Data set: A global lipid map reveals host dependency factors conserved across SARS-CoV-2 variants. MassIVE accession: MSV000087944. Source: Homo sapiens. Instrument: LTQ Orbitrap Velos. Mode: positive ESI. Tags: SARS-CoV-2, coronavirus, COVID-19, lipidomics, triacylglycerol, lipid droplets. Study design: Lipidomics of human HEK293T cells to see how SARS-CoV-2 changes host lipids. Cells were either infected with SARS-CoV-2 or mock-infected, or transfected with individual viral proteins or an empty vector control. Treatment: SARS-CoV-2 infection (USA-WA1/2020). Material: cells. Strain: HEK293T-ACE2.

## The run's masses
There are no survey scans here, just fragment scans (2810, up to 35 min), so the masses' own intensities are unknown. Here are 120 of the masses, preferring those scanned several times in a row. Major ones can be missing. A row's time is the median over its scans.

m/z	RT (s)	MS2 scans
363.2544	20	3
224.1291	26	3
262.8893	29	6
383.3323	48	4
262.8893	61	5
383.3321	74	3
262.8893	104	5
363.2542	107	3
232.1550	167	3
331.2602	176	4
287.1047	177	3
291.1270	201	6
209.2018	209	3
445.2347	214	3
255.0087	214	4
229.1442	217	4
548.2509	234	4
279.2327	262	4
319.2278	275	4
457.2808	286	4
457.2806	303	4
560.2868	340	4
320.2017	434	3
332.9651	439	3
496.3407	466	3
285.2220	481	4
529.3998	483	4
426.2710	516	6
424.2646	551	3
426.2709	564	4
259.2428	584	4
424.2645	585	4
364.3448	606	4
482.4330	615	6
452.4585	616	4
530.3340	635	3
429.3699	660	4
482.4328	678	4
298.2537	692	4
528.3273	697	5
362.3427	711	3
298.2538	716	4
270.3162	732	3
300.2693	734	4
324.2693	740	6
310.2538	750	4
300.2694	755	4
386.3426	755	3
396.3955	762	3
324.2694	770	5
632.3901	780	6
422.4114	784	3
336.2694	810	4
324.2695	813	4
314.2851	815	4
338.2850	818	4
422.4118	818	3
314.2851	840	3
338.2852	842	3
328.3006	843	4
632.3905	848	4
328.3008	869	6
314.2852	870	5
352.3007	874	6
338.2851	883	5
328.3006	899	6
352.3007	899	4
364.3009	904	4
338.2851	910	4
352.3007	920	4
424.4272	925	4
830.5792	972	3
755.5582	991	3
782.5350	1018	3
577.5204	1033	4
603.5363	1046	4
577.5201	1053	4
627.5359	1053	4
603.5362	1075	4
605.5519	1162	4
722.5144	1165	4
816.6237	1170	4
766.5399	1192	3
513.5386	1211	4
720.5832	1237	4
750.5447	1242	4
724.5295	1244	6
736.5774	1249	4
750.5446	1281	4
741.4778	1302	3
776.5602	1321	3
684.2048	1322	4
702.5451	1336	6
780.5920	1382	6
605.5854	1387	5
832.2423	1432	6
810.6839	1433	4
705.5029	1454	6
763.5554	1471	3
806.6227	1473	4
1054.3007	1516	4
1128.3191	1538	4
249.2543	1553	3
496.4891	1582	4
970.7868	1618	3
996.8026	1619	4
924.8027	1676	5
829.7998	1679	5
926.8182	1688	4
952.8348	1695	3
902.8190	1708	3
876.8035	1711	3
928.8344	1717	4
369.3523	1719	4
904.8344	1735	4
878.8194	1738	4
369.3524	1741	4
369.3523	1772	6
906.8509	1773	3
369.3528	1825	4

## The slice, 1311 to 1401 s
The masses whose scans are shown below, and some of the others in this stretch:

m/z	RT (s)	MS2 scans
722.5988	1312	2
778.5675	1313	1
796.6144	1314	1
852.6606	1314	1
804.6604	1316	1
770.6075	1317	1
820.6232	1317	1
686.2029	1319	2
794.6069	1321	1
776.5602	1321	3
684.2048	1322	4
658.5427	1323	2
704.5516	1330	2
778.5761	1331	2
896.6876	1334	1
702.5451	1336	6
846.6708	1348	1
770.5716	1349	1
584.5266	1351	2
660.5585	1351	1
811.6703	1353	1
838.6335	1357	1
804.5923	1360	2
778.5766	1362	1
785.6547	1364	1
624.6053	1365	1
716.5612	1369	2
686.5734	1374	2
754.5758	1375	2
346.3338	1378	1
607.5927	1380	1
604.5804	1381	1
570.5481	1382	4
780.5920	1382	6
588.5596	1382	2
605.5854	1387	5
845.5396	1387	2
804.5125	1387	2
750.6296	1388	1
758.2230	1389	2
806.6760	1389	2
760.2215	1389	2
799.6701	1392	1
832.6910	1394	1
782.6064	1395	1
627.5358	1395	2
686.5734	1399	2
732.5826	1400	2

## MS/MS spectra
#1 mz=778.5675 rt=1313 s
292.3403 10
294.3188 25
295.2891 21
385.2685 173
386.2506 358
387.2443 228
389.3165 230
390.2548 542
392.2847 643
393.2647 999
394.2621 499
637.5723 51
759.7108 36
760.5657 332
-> Tentative composition C45H79NO7P+. What was isolated is the M+2 isotope of that ion.

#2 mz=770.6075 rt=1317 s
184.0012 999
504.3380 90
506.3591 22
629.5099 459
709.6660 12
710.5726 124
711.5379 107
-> Probably PC O-36:3, C44H84NO7P, as [M+H]+.
Annotated peaks: 184.0012 C3H7NO6P+

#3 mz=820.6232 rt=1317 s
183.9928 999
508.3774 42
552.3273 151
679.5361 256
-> A weak lead: PC 40:4, C48H88NO8P, [M+H-H2O]+.
Annotated peaks: 183.9928 C7H5O4P+•; 508.3774 C26H55NO6P+

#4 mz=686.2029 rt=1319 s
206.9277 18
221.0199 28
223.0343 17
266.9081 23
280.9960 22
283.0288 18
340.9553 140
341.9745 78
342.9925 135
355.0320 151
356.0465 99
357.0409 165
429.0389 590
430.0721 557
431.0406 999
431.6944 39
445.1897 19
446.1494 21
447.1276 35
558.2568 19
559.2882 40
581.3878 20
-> Reads as siloxane background ion. A better scan would help confirm this.

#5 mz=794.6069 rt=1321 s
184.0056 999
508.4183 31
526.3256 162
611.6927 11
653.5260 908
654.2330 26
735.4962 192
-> A weak lead: PC O-36:2, C44H86NO7P, [M+Na]+. A better scan would help confirm this.
Annotated peaks: 653.5260 C37H75NaO5P+

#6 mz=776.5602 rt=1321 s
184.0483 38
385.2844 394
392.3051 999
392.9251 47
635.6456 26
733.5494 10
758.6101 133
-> Tentative composition C45H79NO7P+. A better scan would help confirm this.

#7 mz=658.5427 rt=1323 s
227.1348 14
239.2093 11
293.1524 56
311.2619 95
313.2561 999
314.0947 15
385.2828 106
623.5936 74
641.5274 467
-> Composition C41H72NO5+; not identified further. A better scan would help confirm this. Much of the strong signal is not assigned to this ion.

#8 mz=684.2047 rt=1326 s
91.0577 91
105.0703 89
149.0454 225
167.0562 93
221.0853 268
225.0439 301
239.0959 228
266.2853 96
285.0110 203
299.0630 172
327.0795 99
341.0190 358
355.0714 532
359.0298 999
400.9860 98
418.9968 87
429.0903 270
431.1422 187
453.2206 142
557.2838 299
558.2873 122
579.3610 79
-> Reads as siloxane background ion.

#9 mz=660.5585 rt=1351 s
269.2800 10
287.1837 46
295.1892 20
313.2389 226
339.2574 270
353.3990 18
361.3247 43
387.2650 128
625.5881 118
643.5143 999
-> Composition C41H74NO5+; not identified further. A better scan would help confirm this.

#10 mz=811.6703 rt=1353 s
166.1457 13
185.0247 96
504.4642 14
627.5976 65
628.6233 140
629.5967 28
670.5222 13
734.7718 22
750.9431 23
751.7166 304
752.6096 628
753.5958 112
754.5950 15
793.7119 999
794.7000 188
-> Tentative composition C47H92N2O6P+. A better scan would help confirm this. Much of the strong signal is not assigned to this ion.

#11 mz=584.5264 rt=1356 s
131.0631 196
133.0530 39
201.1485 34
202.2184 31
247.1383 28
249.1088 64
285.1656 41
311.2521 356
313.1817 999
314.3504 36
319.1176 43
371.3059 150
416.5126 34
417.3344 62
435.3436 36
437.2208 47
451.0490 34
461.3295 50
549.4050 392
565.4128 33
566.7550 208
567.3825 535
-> Tentative composition C35H70NO5+. Much of the strong signal is not assigned to this ion.

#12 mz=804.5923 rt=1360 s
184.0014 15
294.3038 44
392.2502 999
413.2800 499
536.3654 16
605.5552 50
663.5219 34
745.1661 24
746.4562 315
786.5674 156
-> Composition C47H83NO7P+; not identified further. A better scan would help confirm this.
Annotated peaks: 392.2502 C30H32+•

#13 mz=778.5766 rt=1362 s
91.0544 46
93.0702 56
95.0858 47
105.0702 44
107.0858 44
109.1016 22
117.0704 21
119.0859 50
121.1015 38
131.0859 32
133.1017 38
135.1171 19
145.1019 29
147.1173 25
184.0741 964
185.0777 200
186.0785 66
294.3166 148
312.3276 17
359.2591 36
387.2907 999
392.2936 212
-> Composition C45H81NO7P+; not identified further. A better scan would help confirm this.
Annotated peaks: 91.0544 C7H7+; 93.0702 C7H9+; 95.0858 C7H11+; 105.0702 C8H9+; 107.0858 C8H11+; 119.0859 C9H11+; 184.0741 C5H15NO4P+; 294.3166 C20H40N+; 387.2907 C25H39O3+; 392.2936 C20H43NO4P+

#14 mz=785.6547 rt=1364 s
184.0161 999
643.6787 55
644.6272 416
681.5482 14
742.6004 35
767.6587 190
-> A weak lead: PE-Cer 43:2;O2, C45H89N2O6P, [M+H]+.
Annotated peaks: 184.0161 C7H7NO3P+

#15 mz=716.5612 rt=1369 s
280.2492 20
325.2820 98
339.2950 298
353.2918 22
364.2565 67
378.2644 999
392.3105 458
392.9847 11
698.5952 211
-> Tentative composition C40H79NO7P+. A better scan would help confirm this.
Annotated peaks: 378.2644 C22H36NO4+

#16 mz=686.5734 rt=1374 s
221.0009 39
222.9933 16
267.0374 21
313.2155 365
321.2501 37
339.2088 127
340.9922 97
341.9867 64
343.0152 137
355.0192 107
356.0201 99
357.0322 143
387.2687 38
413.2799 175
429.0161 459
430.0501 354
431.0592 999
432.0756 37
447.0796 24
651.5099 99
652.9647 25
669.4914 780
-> Composition C43H76NO5+; not identified further. A better scan would help confirm this. Much of the strong signal is not assigned to this ion.

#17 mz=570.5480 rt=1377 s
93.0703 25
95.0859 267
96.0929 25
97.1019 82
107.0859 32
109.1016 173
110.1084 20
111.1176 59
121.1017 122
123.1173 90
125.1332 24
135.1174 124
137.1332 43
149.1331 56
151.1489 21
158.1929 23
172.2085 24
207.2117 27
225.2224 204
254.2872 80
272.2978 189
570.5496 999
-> Tentative composition C35H72NO4+. A better scan would help confirm this.
Annotated peaks: 93.0703 C7H9+; 95.0859 C7H11+; 97.1019 C7H13+; 107.0859 C8H11+; 109.1016 C8H13+; 111.1176 C8H15+; 121.1017 C9H13+; 123.1173 C9H15+; 125.1332 C9H17+; 135.1174 C10H15+; 137.1332 C10H17+; 149.1331 C11H17+; 151.1489 C11H19+; 207.2117 C15H27+; 225.2224 C15H29O+; 570.5496 C35H72NO4+ precursor

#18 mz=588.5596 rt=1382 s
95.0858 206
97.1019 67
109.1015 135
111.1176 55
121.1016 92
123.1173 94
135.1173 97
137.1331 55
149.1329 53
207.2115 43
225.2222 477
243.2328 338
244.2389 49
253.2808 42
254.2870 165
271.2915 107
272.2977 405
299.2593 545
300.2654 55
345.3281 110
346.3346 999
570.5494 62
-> Small ions: 149.1329 C11H17+, 137.1331 C10H17+, 135.1173 C10H15+, 123.1173 C9H15+, 121.1016 C9H13+, 111.1176 C8H15+, 109.1015 C8H13+, 97.1019 C7H13+, 95.0858 C7H11+.

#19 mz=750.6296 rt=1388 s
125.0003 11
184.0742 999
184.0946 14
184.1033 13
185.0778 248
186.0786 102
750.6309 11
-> Candidate ion formulas, none certain: C47H86NNaO2P+, score 0.28.

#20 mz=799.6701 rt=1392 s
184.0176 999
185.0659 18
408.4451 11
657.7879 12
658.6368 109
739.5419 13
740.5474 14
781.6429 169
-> Composition C46H92N2O6P+; not identified further. A better scan would help confirm this.

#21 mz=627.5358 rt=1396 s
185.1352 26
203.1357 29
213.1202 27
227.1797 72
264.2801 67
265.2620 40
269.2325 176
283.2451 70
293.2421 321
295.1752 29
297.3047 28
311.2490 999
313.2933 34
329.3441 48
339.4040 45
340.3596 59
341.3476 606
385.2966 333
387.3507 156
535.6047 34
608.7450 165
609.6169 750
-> Tentative composition C41H71O4+. A better scan would help confirm this. Much of the strong signal is not assigned to this ion.

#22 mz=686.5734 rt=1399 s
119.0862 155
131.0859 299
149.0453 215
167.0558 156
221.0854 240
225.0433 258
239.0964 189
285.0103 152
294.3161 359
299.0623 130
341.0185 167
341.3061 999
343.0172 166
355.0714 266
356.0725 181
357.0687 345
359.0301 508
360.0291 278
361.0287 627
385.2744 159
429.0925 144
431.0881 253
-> Composition C43H76NO5+; not identified further.

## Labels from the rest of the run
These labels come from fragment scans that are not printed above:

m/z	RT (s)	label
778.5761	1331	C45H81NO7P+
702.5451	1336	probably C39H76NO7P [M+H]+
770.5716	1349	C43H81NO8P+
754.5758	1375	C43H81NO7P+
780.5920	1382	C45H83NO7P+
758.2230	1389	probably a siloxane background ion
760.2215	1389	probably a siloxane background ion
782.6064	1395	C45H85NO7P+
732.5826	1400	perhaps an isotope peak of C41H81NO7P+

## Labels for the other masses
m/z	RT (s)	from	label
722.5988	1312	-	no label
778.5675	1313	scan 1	perhaps an isotope peak of C45H79NO7P+
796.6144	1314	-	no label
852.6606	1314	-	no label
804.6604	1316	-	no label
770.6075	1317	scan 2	likely PC O-36:3, C44H84NO7P [M+H]+
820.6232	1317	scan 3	tentatively PC 40:4, C48H88NO8P [M+H-H2O]+
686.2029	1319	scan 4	probably a siloxane background ion
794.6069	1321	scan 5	tentatively PC O-36:2, C44H86NO7P [M+Na]+
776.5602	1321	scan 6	tentatively C45H79NO7P+
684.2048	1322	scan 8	probably a siloxane background ion
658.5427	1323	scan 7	probably C41H72NO5+ (the spectrum may be mixed)
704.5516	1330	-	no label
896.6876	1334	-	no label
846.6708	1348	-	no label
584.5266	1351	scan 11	tentatively C35H70NO5+ (the spectrum may be mixed)
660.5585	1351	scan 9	probably C41H74NO5+
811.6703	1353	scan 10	tentatively C47H92N2O6P+ (the spectrum may be mixed)
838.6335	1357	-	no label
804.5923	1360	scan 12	probably C47H83NO7P+
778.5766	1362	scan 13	probably C45H81NO7P+
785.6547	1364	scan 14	tentatively PE-Cer 43:2;O2, C45H89N2O6P [M+H]+
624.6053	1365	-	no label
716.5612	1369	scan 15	tentatively C40H79NO7P+
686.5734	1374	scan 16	probably C43H76NO5+ (the spectrum may be mixed)
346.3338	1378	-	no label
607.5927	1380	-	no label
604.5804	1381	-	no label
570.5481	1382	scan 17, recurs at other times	tentatively C35H72NO4+ (perhaps background, or a peak's tail)
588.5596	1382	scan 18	no label
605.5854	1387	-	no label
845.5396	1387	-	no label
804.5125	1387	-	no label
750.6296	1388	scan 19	no label
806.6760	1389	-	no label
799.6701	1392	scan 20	probably C46H92N2O6P+
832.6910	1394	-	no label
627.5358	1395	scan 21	tentatively C41H71O4+ (the spectrum may be mixed)
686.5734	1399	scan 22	probably C43H76NO5+